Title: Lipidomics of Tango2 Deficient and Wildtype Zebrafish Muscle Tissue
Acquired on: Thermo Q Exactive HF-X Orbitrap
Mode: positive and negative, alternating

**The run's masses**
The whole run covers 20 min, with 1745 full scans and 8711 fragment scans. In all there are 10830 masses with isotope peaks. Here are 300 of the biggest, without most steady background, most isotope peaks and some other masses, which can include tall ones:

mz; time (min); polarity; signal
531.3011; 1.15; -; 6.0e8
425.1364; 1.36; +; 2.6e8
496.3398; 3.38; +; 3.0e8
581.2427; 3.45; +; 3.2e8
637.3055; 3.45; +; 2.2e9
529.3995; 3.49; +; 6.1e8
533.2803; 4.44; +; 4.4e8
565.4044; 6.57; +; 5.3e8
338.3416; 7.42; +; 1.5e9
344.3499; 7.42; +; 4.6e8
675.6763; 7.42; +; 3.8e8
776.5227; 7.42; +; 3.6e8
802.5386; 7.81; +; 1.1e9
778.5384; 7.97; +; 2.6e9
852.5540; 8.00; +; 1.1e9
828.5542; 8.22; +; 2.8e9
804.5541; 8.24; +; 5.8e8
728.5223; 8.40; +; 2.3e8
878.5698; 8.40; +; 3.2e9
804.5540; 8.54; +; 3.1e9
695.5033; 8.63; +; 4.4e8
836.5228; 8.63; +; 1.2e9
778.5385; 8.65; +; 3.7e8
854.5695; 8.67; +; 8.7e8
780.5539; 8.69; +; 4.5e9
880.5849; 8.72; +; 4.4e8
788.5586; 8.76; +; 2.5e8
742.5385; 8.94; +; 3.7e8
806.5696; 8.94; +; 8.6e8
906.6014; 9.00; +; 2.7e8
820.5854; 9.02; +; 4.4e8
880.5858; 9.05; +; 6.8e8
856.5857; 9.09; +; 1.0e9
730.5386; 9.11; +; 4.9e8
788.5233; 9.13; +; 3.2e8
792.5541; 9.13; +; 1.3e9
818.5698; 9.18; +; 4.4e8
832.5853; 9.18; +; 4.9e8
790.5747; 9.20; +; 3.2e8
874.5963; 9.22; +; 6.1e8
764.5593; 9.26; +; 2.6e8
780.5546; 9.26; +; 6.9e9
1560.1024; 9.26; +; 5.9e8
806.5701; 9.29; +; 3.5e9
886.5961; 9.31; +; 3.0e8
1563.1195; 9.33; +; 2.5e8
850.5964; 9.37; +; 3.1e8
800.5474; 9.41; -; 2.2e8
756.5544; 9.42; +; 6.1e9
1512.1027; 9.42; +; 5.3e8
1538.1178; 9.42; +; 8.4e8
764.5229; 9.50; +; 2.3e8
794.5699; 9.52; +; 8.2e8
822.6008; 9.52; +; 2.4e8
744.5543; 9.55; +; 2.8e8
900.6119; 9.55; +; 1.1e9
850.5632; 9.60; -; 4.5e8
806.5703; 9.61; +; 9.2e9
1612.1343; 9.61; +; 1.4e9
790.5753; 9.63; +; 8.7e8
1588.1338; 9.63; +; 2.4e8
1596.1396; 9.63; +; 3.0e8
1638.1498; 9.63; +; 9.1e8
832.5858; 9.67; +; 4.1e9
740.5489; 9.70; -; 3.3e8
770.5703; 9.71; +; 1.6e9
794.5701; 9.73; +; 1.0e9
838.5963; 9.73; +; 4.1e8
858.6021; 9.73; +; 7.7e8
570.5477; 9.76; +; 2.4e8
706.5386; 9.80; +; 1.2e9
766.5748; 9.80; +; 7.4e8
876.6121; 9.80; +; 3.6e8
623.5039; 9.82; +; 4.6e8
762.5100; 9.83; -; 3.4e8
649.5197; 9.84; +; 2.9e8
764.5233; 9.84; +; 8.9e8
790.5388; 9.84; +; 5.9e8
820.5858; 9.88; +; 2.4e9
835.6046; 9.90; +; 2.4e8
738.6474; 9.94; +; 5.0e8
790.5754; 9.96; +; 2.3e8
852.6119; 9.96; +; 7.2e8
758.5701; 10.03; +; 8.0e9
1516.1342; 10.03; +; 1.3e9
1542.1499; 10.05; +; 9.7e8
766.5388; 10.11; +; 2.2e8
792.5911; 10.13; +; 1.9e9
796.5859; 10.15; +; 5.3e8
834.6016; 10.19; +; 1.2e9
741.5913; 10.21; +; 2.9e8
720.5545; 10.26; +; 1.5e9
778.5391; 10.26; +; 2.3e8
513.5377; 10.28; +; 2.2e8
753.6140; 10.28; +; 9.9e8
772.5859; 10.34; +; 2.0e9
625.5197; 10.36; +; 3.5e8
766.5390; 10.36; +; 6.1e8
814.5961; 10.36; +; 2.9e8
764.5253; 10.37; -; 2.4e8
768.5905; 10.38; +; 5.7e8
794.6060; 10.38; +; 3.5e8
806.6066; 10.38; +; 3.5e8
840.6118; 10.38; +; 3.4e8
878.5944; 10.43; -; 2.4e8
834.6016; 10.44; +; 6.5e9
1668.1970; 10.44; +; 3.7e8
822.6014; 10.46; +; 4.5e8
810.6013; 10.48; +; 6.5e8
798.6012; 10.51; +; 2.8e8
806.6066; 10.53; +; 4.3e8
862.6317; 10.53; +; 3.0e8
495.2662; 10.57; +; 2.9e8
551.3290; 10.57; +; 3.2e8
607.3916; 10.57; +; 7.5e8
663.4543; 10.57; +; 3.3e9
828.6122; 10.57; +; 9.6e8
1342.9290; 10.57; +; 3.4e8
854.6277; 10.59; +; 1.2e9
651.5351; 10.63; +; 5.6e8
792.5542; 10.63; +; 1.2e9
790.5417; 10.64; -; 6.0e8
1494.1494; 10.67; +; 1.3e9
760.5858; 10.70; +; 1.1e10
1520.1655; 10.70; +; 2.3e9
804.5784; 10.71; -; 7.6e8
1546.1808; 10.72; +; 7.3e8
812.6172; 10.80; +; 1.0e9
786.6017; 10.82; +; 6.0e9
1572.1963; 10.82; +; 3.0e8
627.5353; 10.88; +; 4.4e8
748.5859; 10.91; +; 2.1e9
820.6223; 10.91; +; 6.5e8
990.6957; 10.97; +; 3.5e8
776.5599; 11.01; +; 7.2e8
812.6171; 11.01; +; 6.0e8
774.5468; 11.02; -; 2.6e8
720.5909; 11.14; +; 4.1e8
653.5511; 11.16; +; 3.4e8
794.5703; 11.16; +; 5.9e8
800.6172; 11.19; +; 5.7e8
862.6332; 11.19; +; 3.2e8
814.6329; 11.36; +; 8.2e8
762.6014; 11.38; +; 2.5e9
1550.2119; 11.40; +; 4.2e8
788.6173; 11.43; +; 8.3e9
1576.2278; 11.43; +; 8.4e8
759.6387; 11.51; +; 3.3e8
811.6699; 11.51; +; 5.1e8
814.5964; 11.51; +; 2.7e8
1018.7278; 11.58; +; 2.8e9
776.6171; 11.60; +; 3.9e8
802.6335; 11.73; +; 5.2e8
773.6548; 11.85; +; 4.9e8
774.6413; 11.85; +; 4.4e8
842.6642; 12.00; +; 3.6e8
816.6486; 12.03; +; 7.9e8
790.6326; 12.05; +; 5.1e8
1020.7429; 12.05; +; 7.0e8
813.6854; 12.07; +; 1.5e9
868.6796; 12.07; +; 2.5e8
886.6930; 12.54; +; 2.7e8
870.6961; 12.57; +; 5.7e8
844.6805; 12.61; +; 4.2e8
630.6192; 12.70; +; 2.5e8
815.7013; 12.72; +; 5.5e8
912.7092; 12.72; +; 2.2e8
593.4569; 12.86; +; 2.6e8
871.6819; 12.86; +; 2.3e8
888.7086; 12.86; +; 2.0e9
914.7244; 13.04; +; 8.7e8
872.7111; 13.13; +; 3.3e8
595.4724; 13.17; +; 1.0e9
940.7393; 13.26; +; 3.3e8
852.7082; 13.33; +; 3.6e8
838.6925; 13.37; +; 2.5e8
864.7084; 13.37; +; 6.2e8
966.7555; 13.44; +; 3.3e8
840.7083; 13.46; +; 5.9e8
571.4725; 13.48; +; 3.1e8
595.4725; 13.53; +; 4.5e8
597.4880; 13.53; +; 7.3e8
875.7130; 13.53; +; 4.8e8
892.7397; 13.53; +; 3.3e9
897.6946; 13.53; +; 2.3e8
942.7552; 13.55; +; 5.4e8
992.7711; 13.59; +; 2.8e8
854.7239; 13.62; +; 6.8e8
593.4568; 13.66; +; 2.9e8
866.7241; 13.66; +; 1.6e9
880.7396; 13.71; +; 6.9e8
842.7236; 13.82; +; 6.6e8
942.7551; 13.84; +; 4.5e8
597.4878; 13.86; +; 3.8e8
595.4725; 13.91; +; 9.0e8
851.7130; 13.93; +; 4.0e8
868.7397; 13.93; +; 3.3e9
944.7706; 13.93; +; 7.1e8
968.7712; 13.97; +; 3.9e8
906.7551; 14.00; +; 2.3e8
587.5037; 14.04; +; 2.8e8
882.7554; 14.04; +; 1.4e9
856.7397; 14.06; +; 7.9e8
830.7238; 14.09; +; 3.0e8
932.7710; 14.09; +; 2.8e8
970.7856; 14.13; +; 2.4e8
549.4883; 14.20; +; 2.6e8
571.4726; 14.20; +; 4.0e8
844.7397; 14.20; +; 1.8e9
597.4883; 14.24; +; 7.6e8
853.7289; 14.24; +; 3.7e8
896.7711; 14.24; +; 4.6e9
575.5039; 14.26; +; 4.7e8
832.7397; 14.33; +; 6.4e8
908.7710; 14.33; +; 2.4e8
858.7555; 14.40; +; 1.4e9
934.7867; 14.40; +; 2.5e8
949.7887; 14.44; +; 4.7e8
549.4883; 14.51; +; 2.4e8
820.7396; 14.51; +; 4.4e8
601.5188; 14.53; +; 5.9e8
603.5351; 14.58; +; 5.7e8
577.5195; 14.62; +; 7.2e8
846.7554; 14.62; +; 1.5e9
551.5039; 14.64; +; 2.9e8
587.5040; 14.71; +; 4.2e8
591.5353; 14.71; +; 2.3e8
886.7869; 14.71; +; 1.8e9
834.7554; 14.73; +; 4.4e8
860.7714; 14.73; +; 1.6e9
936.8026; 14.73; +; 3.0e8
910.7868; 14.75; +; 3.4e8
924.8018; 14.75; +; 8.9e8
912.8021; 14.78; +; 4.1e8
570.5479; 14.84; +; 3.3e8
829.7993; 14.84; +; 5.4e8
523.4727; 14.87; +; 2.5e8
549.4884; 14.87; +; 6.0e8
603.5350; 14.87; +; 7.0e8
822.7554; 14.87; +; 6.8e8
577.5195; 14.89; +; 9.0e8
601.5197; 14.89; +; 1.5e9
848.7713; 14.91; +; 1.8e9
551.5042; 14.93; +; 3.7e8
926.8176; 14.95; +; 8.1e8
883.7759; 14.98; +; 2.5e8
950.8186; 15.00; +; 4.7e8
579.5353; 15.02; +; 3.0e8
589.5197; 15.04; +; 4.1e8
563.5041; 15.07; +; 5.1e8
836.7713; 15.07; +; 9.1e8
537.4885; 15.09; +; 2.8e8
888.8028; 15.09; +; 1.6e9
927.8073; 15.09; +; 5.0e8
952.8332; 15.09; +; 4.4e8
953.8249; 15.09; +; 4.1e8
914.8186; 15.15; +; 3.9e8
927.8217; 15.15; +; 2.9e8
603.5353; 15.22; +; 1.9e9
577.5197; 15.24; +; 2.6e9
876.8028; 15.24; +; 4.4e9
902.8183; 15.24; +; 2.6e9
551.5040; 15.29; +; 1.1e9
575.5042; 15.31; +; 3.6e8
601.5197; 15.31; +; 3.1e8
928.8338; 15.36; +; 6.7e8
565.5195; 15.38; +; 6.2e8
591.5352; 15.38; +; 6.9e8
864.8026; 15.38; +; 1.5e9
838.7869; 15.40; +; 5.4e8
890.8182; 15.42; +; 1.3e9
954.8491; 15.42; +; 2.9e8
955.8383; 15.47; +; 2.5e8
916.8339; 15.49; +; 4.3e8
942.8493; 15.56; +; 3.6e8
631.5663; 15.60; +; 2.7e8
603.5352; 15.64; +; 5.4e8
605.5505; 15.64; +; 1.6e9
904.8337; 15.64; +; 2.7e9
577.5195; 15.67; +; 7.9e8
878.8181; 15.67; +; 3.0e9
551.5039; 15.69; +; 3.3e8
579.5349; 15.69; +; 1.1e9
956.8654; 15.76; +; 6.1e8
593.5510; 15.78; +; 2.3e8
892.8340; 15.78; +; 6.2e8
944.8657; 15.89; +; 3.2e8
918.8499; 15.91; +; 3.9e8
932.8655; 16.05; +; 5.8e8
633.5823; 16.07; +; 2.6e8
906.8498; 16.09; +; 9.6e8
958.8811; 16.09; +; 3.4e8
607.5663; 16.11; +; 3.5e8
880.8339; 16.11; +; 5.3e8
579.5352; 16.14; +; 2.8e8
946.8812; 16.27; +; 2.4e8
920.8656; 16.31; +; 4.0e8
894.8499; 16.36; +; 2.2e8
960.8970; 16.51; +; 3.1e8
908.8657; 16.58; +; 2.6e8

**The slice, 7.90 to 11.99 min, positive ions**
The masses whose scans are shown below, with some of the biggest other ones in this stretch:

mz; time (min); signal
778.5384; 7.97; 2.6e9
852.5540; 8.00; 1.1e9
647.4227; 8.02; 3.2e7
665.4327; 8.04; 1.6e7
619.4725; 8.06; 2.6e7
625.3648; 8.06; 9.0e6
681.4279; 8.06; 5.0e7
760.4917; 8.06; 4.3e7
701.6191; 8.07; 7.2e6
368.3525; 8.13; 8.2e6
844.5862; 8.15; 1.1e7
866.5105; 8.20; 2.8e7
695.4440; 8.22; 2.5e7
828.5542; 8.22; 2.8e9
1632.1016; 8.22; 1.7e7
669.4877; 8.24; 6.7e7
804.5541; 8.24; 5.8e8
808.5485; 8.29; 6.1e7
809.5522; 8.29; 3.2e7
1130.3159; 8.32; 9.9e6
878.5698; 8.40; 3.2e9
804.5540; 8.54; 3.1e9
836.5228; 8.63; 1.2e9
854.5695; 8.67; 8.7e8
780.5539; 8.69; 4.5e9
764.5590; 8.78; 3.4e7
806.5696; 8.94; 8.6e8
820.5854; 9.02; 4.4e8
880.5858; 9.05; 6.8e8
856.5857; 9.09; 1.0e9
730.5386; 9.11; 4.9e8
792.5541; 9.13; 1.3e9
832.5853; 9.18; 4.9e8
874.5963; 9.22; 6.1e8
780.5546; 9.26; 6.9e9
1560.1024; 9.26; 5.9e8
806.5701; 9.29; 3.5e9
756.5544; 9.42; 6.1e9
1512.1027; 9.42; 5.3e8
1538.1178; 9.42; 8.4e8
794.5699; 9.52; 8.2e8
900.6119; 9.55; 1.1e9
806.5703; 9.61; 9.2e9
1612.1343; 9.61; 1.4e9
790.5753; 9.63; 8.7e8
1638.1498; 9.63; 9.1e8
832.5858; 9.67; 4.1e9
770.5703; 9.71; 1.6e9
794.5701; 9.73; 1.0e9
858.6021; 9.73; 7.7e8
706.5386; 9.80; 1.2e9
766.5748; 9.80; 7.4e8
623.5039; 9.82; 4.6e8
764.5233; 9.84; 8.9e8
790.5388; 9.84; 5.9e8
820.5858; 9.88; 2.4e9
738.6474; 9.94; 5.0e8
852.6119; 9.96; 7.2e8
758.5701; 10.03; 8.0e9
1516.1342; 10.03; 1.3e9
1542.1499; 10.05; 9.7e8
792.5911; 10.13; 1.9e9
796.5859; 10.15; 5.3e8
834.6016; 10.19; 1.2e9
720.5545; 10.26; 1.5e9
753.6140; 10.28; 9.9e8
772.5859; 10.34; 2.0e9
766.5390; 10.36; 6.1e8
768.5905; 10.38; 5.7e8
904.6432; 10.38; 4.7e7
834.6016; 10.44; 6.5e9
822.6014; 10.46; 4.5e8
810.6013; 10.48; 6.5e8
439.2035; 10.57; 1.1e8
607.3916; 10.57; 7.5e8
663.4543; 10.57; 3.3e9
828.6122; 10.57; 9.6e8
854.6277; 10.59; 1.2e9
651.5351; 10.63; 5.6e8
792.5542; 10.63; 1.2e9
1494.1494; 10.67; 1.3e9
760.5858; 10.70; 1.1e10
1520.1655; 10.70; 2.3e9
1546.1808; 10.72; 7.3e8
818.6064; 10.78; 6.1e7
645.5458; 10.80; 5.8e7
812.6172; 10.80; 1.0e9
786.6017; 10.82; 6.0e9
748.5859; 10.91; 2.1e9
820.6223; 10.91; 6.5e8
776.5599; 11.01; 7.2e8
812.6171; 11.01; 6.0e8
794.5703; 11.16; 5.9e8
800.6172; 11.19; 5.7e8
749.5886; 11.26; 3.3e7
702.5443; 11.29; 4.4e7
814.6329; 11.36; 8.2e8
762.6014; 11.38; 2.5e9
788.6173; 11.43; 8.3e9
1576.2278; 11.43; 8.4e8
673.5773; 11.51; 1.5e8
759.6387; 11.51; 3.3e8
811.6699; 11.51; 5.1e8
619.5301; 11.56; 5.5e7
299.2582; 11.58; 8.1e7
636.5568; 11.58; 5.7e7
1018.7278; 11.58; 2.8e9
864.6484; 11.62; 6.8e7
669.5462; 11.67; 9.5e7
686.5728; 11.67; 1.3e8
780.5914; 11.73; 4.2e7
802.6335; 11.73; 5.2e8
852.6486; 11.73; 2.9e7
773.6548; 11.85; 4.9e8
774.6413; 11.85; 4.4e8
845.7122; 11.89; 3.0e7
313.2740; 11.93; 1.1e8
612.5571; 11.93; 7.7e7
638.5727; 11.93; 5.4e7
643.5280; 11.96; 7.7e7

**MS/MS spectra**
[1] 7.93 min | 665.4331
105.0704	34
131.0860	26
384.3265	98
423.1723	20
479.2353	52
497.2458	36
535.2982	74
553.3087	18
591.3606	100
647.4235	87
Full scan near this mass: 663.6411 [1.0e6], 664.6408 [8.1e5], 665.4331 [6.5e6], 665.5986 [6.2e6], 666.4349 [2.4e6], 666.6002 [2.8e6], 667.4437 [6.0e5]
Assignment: Formula candidates: C43H57N2O4+ 0.35. Neutral losses: H2O to 647.4235. Low-mass fragments fit 131.0860 C10H11+, 105.0704 C8H9+.

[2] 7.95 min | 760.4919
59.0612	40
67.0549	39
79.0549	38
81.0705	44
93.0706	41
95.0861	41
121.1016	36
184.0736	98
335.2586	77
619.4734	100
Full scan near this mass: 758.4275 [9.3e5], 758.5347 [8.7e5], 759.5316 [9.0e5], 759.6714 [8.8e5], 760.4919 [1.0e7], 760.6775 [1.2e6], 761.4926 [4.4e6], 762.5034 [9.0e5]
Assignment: Ion formula C43H71NO8P+; adduct and structure open. Confidence 1.00. Class: Glycerophospholipids.
Peaks: m/z 335.2586 C21H35O3+; m/z 184.0736 C5H15NO4P+; m/z 121.1016 C9H13+; m/z 95.0861 C7H11+; m/z 93.0706 C7H9+; m/z 81.0705 C6H9+; m/z 79.0549 C6H7+; m/z 67.0549 C5H7+

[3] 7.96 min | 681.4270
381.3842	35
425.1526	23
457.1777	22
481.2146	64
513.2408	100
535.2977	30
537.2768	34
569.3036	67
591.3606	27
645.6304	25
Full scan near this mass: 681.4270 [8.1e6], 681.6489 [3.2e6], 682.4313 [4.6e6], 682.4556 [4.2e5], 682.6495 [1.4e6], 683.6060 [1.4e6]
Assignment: Formula candidates: C43H57N2O5+ 0.34.

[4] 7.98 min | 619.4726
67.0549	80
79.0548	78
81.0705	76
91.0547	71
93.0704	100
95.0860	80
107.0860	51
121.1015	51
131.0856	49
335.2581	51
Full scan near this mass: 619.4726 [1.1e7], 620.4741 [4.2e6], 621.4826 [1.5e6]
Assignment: Tentative composition C41H63O4+.
Peaks: m/z 131.0856 C10H11+; m/z 121.1015 C9H13+; m/z 107.0860 C8H11+; m/z 95.0860 C7H11+; m/z 93.0704 C7H9+; m/z 91.0547 C7H7+; m/z 81.0705 C6H9+; m/z 79.0548 C6H7+; m/z 67.0549 C5H7+

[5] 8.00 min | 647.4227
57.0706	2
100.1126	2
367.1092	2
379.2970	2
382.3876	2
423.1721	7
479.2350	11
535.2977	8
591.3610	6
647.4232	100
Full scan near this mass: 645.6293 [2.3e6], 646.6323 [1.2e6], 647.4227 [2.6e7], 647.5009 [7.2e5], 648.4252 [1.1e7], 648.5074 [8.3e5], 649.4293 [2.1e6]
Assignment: Formula candidates: C43H55N2O3+ 0.20. Neutral losses: C4H8 to 591.3610. Low-mass fragments fit 100.1126 C6H14N+, 57.0706 C4H9+.

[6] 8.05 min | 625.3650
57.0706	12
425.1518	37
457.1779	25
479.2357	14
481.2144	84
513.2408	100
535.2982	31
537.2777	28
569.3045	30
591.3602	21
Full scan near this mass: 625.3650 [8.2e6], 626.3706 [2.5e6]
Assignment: Neutral losses: C4H8 to 569.3045. Low-mass fragments fit 57.0706 C4H9+.

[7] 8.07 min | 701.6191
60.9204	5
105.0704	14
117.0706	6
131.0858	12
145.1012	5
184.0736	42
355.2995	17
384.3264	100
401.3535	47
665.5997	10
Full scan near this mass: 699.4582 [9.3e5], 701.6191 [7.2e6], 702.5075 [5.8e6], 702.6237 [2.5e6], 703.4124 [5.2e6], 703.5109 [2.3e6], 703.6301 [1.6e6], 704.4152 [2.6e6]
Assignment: Low-mass fragments fit 131.0858 C10H11+, 117.0706 C9H9+, 105.0704 C8H9+.

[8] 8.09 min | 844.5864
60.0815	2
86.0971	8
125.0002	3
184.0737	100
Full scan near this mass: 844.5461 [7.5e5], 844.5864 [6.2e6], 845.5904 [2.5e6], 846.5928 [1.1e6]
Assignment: Tentative composition C49H83NO8P+. Confidence 0.83. Class: Glycerophospholipids.
Peaks: m/z 184.0737 C5H15NO4P+; m/z 86.0971 C5H12N+

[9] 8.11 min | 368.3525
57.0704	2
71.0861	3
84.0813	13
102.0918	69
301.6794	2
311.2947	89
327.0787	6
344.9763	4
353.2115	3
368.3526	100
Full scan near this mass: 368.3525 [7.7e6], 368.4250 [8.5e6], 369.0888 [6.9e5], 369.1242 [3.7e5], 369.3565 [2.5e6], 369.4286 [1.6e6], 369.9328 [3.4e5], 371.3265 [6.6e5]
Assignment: Tentative composition C23H46NO2+. The spectrum may be mixed.

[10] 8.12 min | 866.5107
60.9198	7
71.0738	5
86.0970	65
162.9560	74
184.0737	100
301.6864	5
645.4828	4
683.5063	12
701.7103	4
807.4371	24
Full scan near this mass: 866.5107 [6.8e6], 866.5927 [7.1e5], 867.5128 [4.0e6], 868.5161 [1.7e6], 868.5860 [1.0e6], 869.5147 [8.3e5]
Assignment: Likely the lipid PC 40:9 (C48H78NO8P, [M+K]+). Another ion of the same compound would help confirm this. Confidence 0.80.
Peaks: m/z 807.4371 C45H69KO8P+ loss of C3H9N; m/z 162.9560 C2H5KO4P+; m/z 86.0970 C5H12N+

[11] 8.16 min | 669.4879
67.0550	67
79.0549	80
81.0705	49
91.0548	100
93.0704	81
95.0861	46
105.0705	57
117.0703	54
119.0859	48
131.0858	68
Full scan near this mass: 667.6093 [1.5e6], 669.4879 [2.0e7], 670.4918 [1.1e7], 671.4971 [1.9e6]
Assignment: Tentative composition C43H66NaO4+. Another ion of the same compound would help confirm this. Confidence 0.68.
Peaks: m/z 131.0858 C10H11+; m/z 119.0859 C9H11+; m/z 117.0703 C9H9+; m/z 105.0705 C8H9+; m/z 95.0861 C7H11+; m/z 93.0704 C7H9+; m/z 91.0548 C7H7+; m/z 81.0705 C6H9+; m/z 79.0549 C6H7+; m/z 67.0550 C5H7+

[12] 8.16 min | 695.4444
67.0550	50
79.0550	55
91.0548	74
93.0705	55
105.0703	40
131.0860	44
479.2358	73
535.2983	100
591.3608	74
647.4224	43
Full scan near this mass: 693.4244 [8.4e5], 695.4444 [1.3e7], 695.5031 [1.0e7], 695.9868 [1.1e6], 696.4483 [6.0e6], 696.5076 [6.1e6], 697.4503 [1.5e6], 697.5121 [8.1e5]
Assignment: Low-mass fragments fit 131.0860 C10H11+, 105.0703 C8H9+, 93.0705 C7H9+, 91.0548 C7H7+, 79.0550 C6H7+, 67.0550 C5H7+. Often a marker: 91.0548 (benzyl or tropylium); isomers are possible.

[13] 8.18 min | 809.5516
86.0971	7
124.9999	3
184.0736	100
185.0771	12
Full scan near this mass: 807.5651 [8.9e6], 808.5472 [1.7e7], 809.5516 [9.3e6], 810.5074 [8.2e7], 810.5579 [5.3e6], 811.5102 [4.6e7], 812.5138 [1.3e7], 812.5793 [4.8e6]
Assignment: Tentative composition C45H79NO9P+.

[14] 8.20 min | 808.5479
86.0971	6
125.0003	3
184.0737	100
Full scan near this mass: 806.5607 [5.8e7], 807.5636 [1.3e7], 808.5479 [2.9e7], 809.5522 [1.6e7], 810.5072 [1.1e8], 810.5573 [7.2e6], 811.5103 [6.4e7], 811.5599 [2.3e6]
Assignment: Tentative composition C45H79NO9P+.
Peaks: m/z 184.0737 C5H15NO4P+; m/z 86.0971 C5H12N+

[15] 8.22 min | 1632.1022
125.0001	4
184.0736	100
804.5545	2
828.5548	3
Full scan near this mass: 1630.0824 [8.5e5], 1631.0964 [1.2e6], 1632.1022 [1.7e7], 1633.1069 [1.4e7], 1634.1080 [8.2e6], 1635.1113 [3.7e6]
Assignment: Tentative composition C94H157N2O16P2+.
Peaks: m/z 184.0736 C5H15NO4P+

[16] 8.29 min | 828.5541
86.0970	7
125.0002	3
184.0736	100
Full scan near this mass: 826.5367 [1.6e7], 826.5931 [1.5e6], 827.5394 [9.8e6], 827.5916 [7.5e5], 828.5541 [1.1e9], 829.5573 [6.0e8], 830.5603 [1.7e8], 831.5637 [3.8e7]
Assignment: Appears at about the same time as scan 10, and together they fit one molecule, C48H78NO8P, as [M+K]+ there and [M+H]+ here. Level 3: PC 40:9 | C48H78NO8P | [M+H]+. Only the total of carbons and double bonds is known.
Peaks: m/z 184.0736 C5H15NO4P+; m/z 86.0970 C5H12N+

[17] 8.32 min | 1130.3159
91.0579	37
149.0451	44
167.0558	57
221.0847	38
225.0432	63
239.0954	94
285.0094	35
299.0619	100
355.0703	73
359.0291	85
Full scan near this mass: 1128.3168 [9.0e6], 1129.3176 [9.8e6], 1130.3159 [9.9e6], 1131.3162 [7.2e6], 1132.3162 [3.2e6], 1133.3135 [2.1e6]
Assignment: Low-mass fragments fit 149.0451 C5H9O5+.

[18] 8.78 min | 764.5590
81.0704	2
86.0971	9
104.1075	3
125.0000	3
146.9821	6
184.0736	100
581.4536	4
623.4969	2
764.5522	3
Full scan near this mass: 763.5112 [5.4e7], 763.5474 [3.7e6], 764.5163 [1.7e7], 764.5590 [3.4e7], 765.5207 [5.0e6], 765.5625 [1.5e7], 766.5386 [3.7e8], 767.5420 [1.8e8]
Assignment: Likely the lipid PC O-36:6 (C44H78NO7P, [M+H]+). Confidence 0.88.
Peaks: m/z 184.0736 C5H15NO4P+; m/z 86.0971 C5H12N+

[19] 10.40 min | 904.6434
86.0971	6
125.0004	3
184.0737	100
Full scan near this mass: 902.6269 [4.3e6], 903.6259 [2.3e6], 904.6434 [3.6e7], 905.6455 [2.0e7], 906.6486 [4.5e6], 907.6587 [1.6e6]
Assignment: Ion C52H91NO9P+, likely [M+H]+ of C52H90NO9P; structure open. Confidence 0.81. Class: Glycerophospholipids.
Peaks: m/z 184.0737 C5H15NO4P+; m/z 86.0971 C5H12N+

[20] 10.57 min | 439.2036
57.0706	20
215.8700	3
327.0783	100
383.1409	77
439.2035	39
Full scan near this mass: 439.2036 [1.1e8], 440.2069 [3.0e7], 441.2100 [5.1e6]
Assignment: Ion formula C26H32O4P+; adduct and structure open. Possibly formed in the source.

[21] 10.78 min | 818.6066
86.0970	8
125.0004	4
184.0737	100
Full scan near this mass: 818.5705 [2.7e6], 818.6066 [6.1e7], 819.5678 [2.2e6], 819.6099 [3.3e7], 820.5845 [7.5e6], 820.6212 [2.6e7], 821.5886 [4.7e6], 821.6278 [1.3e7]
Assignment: Ion C48H85NO7P+, likely [M+H]+ of C48H84NO7P; structure open. Confidence 0.90. Class: Glycerophospholipids.
Peaks: m/z 184.0737 C5H15NO4P+; m/z 86.0970 C5H12N+

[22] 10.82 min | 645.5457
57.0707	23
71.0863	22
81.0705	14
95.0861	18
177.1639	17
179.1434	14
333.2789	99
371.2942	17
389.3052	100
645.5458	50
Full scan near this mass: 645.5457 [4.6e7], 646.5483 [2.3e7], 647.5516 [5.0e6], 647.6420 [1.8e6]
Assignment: Tentative composition C41H73O5+. Another ion of the same compound would help confirm this.

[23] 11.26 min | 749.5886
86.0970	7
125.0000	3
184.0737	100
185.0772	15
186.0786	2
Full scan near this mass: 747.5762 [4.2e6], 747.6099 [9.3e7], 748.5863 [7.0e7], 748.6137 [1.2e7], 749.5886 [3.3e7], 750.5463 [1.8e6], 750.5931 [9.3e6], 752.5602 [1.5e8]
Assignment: Lipid PC 33:0 (C41H82NO8P, [M+H]+); chains and positions are not fixed. The selected precursor is its M+1 isotope peak. Confidence 0.92.

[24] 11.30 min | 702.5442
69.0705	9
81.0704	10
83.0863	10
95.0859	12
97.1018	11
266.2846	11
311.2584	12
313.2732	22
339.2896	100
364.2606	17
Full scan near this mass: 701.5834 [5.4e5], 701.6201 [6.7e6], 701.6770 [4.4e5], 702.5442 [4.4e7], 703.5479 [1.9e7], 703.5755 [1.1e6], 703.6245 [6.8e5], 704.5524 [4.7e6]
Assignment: Ion formula C39H77NO7P+; adduct and structure open.

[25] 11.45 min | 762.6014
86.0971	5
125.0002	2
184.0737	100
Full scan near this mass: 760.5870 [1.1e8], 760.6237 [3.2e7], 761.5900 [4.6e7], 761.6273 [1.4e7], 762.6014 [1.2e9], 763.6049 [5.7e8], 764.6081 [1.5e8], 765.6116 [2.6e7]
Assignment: Level 3: PC 34:0 | C42H84NO8P | [M+H]+. Sum composition; the individual chains are not resolved.
Peaks: m/z 184.0737 C5H15NO4P+; m/z 86.0971 C5H12N+

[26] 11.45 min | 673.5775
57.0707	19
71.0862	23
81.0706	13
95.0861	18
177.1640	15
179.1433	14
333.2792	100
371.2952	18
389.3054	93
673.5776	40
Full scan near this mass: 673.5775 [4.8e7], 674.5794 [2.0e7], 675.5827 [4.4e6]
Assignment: C43H77O5+ fits the precursor's mass; [M+H]+ of C43H76O5. Structure not assigned.
Peaks: m/z 673.5776 precursor; m/z 389.3054 C25H41O3+; m/z 371.2952 C25H39O2+; m/z 333.2792 C22H37O2+; m/z 179.1433 C12H19O+; m/z 177.1640 C13H21+; m/z 95.0861 C7H11+; m/z 81.0706 C6H9+; m/z 71.0862 C5H11+; m/z 57.0707 C4H9+

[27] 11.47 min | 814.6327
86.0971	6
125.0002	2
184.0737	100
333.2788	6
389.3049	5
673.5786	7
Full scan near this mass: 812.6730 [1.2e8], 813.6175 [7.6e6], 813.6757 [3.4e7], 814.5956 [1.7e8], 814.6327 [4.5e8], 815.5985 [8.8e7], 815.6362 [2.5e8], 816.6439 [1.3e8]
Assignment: PC 38:2, C46H88NO8P, [M+H]+; phosphatidylcholine by its class-specific fragments. Sum composition; the individual chains are not resolved.
Peaks: m/z 673.5786 C43H77O5+; m/z 184.0737 C5H15NO4P+; m/z 86.0971 C5H12N+

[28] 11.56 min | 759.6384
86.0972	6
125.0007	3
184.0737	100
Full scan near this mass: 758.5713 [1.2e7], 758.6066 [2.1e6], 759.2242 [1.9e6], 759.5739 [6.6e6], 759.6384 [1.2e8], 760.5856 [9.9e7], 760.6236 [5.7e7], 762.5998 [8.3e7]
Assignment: Level 3: SM 38:1;O2 | C43H87N2O6P | [M+H]+. Only the total of carbons and double bonds is known.
Peaks: m/z 184.0737 C5H15NO4P+; m/z 86.0972 C5H12N+

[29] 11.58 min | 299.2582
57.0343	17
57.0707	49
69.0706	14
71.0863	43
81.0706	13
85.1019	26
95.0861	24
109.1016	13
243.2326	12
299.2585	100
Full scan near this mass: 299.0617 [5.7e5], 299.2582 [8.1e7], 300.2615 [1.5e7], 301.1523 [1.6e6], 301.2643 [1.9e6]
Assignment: Ion formula C18H35O3+; adduct and structure open. Confidence 1.00. Class: Glycerolipids.
Peaks: m/z 299.2585 precursor; m/z 243.2326 C15H31O2+ loss of C3H4O; m/z 109.1016 C8H13+ loss of C10H22O3; m/z 95.0861 C7H11+; m/z 85.1019 C6H13+; m/z 81.0706 C6H9+; m/z 71.0863 C5H11+; m/z 69.0706 C5H9+; m/z 57.0707 C4H9+; m/z 57.0343 C3H5O+

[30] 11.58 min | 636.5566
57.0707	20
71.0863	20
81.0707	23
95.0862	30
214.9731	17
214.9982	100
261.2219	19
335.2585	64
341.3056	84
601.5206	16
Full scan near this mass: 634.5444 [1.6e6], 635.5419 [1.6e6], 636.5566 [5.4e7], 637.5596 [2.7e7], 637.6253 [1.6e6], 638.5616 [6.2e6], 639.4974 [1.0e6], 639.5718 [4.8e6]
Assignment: diacylglycerol; DG 18:0_18:3; C39H70O5; [M+NH4]+. Chain lengths come from the fragments; sn-positions and double-bond positions are open.
Peaks: m/z 601.5206 C39H69O4+ loss of H2O + NH3; m/z 341.3056 C21H41O3+; m/z 335.2585 C21H35O3+; m/z 261.2219 C18H29O+; m/z 95.0862 C7H11+; m/z 81.0707 C6H9+; m/z 71.0863 C5H11+; m/z 57.0707 C4H9+

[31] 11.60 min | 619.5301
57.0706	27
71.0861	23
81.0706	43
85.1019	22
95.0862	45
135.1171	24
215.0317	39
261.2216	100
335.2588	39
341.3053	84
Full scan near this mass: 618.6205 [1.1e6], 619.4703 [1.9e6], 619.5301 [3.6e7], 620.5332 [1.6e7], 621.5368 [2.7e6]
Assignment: Elutes with scan 30, and the two masses fit one molecule, C39H70O5, as [M+NH4]+ there and [M+H]+ here. So this ion is probably C39H71O5+.
Peaks: m/z 341.3053 C21H41O3+; m/z 335.2588 C21H35O3+; m/z 261.2216 C18H29O+; m/z 135.1171 C10H15+; m/z 95.0862 C7H11+; m/z 85.1019 C6H13+; m/z 81.0706 C6H9+; m/z 71.0861 C5H11+; m/z 57.0706 C4H9+

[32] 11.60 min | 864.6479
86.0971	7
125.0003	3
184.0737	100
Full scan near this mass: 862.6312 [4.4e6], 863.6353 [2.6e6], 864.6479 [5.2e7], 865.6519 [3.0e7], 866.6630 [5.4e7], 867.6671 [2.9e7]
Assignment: [M+H]+ of PC 42:5, C50H90NO8P (rule-based lipid annotation).
Peaks: m/z 184.0737 C5H15NO4P+; m/z 86.0971 C5H12N+

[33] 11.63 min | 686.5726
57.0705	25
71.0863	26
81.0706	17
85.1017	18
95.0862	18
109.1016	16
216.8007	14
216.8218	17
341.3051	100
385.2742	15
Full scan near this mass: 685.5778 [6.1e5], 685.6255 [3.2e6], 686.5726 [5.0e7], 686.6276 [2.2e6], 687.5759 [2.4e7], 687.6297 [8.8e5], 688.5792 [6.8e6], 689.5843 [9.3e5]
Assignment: Ion formula C43H76NO5+; adduct and structure open. Confidence 1.00. Class: Glycerolipids.
Peaks: m/z 385.2742 C25H37O3+; m/z 109.1016 C8H13+; m/z 95.0862 C7H11+; m/z 85.1017 C6H13+; m/z 81.0706 C6H9+; m/z 71.0863 C5H11+; m/z 57.0705 C4H9+

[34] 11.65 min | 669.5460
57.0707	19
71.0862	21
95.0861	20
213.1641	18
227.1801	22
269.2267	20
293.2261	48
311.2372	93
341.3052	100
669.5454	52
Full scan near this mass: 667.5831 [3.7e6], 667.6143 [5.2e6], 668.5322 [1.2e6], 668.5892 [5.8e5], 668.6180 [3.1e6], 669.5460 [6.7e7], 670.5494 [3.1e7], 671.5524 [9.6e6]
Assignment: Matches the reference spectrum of DG 18:0_22:6: C43H72O5, ion [M+H]+. Class: diacylglycerol.
Peaks: m/z 669.5454 precursor; m/z 311.2372 C22H31O+; m/z 269.2267 C20H29+; m/z 227.1801 C17H23+; m/z 213.1641 C16H21+; m/z 95.0861 C7H11+

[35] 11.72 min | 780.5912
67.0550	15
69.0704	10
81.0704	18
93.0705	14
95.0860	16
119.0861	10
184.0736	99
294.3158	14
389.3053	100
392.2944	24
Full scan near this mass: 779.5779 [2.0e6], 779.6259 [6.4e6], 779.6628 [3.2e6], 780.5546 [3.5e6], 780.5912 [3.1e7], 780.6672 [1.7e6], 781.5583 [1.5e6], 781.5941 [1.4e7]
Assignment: Tentative composition C45H83NO7P+. Confidence 0.88. Class: Glycerophospholipids.
Peaks: m/z 392.2944 C20H43NO4P+; m/z 294.3158 C20H40N+; m/z 184.0736 C5H15NO4P+; m/z 119.0861 C9H11+; m/z 95.0860 C7H11+; m/z 93.0705 C7H9+; m/z 81.0704 C6H9+; m/z 69.0704 C5H9+; m/z 67.0550 C5H7+

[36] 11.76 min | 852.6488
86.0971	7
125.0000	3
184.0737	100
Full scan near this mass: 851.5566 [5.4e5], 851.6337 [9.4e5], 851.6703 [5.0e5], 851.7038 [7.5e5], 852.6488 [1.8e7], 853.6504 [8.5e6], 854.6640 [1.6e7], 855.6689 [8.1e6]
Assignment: Tentative composition C49H91NO8P+.
Peaks: m/z 184.0737 C5H15NO4P+; m/z 86.0971 C5H12N+

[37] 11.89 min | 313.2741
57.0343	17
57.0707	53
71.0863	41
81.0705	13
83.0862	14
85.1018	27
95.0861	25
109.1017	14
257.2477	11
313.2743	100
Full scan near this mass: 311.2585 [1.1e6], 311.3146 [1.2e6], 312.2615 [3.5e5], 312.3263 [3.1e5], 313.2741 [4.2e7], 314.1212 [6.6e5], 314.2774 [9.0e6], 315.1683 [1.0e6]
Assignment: Ion formula C19H37O3+; adduct and structure open. Possibly formed in the source. Confidence 1.00.
Peaks: m/z 313.2743 precursor; m/z 257.2477 C16H33O2+ loss of C3H4O; m/z 109.1017 C8H13+; m/z 95.0861 C7H11+; m/z 85.1018 C6H13+; m/z 83.0862 C6H11+; m/z 81.0705 C6H9+; m/z 71.0863 C5H11+; m/z 57.0707 C4H9+; m/z 57.0343 C3H5O+

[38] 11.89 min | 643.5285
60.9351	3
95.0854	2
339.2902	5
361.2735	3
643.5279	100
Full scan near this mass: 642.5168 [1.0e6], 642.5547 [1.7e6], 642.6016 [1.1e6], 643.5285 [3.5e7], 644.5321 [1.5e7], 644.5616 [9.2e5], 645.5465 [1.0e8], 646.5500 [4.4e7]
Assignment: Ion C39H72NaO5+, likely [M+Na]+ of C39H72O5; structure open. Confidence 0.97. Class: Glycerolipids.
Peaks: m/z 643.5279 precursor; m/z 361.2735 C21H38NaO3+; m/z 339.2902 C21H39O3+; m/z 95.0854 C7H11+

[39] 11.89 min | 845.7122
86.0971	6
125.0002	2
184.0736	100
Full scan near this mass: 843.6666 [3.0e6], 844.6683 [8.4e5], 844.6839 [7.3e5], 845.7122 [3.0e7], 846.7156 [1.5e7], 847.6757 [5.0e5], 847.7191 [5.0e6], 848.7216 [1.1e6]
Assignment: Ion formula C48H98N2O7P+; adduct and structure open. Confidence 0.98.
Peaks: m/z 184.0736 C5H15NO4P+; m/z 86.0971 C5H12N+

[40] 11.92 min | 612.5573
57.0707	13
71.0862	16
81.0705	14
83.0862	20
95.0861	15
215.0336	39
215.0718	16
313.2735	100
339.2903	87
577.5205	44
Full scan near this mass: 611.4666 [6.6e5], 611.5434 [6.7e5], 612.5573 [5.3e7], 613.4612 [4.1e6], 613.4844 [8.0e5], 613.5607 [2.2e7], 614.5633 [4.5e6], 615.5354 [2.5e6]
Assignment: [M+NH4]+ of DG 16:0_18:1, C37H70O5 (rule-based lipid annotation). Chain lengths come from the fragments; sn-positions and double-bond positions are open.
Peaks: m/z 577.5205 C37H69O4+ loss of H2O + NH3; m/z 339.2903 C21H39O3+; m/z 95.0861 C7H11+; m/z 83.0862 C6H11+; m/z 81.0705 C6H9+; m/z 71.0862 C5H11+; m/z 57.0707 C4H9+

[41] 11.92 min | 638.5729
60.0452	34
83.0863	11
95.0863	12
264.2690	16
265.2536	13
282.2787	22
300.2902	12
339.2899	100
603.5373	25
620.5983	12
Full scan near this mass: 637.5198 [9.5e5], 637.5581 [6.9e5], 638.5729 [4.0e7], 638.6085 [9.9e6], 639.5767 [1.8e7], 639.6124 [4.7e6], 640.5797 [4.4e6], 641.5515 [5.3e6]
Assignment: Elutes with scan 38, and the two masses fit one molecule, C39H72O5, as [M+Na]+ there and [M+NH4]+ here. That would make the ion C39H76NO5+.
Peaks: m/z 603.5373 C39H71O4+ loss of H2O + NH3; m/z 339.2899 C21H39O3+; m/z 300.2902 C18H38NO2+; m/z 265.2536 C18H33O+; m/z 264.2690 C18H34N+; m/z 95.0863 C7H11+; m/z 83.0863 C6H11+

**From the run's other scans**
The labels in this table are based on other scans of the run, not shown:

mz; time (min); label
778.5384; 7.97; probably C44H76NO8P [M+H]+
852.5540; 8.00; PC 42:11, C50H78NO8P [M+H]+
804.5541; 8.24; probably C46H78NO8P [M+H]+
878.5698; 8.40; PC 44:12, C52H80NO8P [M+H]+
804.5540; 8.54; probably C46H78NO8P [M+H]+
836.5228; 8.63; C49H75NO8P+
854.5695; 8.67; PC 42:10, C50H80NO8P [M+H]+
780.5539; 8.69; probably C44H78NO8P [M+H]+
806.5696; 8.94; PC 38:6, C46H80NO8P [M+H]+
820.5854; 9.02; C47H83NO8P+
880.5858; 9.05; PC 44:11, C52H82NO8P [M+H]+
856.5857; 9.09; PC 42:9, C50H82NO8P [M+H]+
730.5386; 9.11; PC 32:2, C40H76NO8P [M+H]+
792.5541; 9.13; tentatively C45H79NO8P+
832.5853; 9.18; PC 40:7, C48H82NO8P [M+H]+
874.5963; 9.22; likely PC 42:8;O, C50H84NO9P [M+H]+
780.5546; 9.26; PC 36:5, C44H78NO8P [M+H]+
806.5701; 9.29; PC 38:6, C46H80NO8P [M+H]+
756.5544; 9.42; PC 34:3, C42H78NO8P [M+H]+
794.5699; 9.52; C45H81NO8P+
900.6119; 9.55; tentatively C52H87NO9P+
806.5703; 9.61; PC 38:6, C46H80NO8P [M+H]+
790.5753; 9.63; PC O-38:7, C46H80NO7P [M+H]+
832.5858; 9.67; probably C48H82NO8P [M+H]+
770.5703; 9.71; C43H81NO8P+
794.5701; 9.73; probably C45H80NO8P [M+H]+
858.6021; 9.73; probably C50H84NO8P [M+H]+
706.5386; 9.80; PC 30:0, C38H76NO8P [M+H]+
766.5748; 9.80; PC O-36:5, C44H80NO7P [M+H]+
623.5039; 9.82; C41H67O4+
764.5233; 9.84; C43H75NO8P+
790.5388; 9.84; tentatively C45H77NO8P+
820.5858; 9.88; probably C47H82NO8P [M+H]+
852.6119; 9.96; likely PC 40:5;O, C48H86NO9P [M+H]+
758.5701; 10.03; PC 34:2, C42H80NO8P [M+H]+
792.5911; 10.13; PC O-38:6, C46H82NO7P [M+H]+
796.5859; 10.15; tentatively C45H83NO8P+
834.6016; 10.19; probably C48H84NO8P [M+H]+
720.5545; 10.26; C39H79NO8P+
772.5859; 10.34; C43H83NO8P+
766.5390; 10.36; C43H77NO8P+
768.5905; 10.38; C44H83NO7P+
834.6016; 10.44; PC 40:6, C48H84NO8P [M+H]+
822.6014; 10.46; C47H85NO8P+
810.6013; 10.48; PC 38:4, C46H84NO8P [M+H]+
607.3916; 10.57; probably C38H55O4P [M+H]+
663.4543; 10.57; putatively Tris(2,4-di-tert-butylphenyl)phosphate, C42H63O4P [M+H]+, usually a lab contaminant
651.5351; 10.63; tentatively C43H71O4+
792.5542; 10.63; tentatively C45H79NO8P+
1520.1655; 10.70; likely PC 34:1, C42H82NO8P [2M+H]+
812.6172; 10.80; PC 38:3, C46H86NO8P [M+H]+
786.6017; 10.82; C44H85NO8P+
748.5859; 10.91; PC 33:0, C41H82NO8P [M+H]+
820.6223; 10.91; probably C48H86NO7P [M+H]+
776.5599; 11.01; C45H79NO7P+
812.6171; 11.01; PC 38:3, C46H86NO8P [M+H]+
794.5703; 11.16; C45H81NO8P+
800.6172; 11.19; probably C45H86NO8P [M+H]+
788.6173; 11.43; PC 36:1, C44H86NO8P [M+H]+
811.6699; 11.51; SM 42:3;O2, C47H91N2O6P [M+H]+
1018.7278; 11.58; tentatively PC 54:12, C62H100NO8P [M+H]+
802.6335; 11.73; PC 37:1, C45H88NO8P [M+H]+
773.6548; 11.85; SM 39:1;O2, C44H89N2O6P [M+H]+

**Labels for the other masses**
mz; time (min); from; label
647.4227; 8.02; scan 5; unassigned
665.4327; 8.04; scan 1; unassigned
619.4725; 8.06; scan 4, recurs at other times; tentatively C41H63O4+ (perhaps background, or a peak's tail)
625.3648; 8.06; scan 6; unassigned
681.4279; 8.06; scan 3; unassigned
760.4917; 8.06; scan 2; C43H71NO8P+
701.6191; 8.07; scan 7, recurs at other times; unassigned (perhaps background, or a peak's tail)
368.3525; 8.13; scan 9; tentatively C23H46NO2+ (the spectrum may be mixed)
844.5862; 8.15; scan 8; tentatively C49H83NO8P+
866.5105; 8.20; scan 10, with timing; probably [M+K]+ of the molecule that gives 828.5542 (PC 40:9)
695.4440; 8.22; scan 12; unassigned
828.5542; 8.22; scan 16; PC 40:9, C48H78NO8P [M+H]+
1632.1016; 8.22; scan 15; tentatively C94H157N2O16P2+
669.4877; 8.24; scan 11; tentatively C43H66NaO4+
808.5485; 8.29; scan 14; tentatively C45H79NO9P+
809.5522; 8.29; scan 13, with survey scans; probably an isotope peak of 808.5485
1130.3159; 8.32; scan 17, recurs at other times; unassigned (perhaps background, or a peak's tail)
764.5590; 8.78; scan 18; likely PC O-36:6, C44H78NO7P [M+H]+
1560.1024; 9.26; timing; probably [2M+H]+ of the molecule that gives 780.5546 (PC 36:5)
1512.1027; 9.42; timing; probably [2M+H]+ of the molecule that gives 756.5544 (PC 34:3)
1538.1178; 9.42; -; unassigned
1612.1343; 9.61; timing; probably [2M+H]+ of the molecule that gives 806.5703 (PC 38:6)
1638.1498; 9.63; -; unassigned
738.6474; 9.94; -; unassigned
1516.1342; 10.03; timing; probably [2M+H]+ of the molecule that gives 758.5701 (PC 34:2)
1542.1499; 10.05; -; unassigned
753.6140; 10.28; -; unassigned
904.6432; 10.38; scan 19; probably C52H90NO9P [M+H]+
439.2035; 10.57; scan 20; probably C26H32O4P+
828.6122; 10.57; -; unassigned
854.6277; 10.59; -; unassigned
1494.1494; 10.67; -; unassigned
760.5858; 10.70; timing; probably [M+H]+ of the molecule that gives 1520.1655 (likely PC 34:1)
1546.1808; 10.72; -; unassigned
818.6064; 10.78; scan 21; probably C48H84NO7P [M+H]+
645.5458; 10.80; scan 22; tentatively C41H73O5+
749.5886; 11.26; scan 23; perhaps an isotope peak of C41H83NO8P+
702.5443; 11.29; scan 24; probably C39H77NO7P+
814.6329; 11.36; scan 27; PC 38:2, C46H88NO8P [M+H]+
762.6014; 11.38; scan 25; PC 34:0, C42H84NO8P [M+H]+
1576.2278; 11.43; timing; probably [2M+H]+ of the molecule that gives 788.6173 (PC 36:1)
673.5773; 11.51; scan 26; probably C43H76O5 [M+H]+
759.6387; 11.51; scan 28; SM 38:1;O2, C43H87N2O6P [M+H]+
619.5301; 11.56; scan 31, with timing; probably [M+H]+ of the molecule that gives 636.5568 (DG 18:0_18:3)
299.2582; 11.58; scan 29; C18H35O3+
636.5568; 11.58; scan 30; DG 18:0_18:3, C39H70O5 [M+NH4]+
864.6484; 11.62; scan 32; PC 42:5, C50H90NO8P [M+H]+
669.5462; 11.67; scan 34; putatively DG 18:0_22:6, C43H72O5 [M+H]+
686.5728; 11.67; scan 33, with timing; probably [M+NH4]+ of the molecule that gives 669.5462 (putatively DG 18:0_22:6)
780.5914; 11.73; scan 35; tentatively C45H83NO7P+
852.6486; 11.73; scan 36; tentatively C49H91NO8P+
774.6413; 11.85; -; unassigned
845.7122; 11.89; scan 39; C48H98N2O7P+
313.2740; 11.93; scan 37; C19H37O3+
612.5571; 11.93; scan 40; DG 16:0_18:1, C37H70O5 [M+NH4]+
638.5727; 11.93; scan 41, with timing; probably [M+NH4]+ of the molecule that gives 643.5280 (C39H72O5)
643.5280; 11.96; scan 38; probably C39H72O5 [M+Na]+

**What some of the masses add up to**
- At 8.22 min, 2 masses probably come from one molecule, PC 40:9 (C48H78NO8P): 828.5542 [M+H]+ and 866.5105 [M+K]+.
- At 9.26 min, 2 masses probably come from one molecule, PC 36:5 (C44H78NO8P): 780.5546 [M+H]+ and 1560.1024 [2M+H]+.
- At 9.42 min, 2 masses probably come from one molecule, PC 34:3 (C42H78NO8P): 756.5544 [M+H]+ and 1512.1027 [2M+H]+.
- At 9.61 min, 2 masses probably come from one molecule, PC 38:6 (C46H80NO8P): 806.5703 [M+H]+ and 1612.1343 [2M+H]+.
- At 10.03 min, 2 masses probably come from one molecule, PC 34:2 (C42H80NO8P): 758.5701 [M+H]+ and 1516.1342 [2M+H]+.
- At 10.70 min, 2 masses probably come from one molecule, likely PC 34:1 (C42H82NO8P): 1520.1655 [2M+H]+ and 760.5858 [M+H]+.
- At 11.43 min, 2 masses probably come from one molecule, PC 36:1 (C44H86NO8P): 788.6173 [M+H]+ and 1576.2278 [2M+H]+.
- At 11.58 min, 2 masses probably come from one molecule, DG 18:0_18:3 (C39H70O5): 636.5568 [M+NH4]+ and 619.5301 [M+H]+.
- At 11.67 min, 2 masses probably come from one molecule, putatively DG 18:0_22:6 (C43H72O5): 669.5462 [M+H]+ and 686.5728 [M+NH4]+.
- At 11.96 min, 2 masses probably come from one molecule, C39H72O5: 643.5280 [M+Na]+ and 638.5727 [M+NH4]+.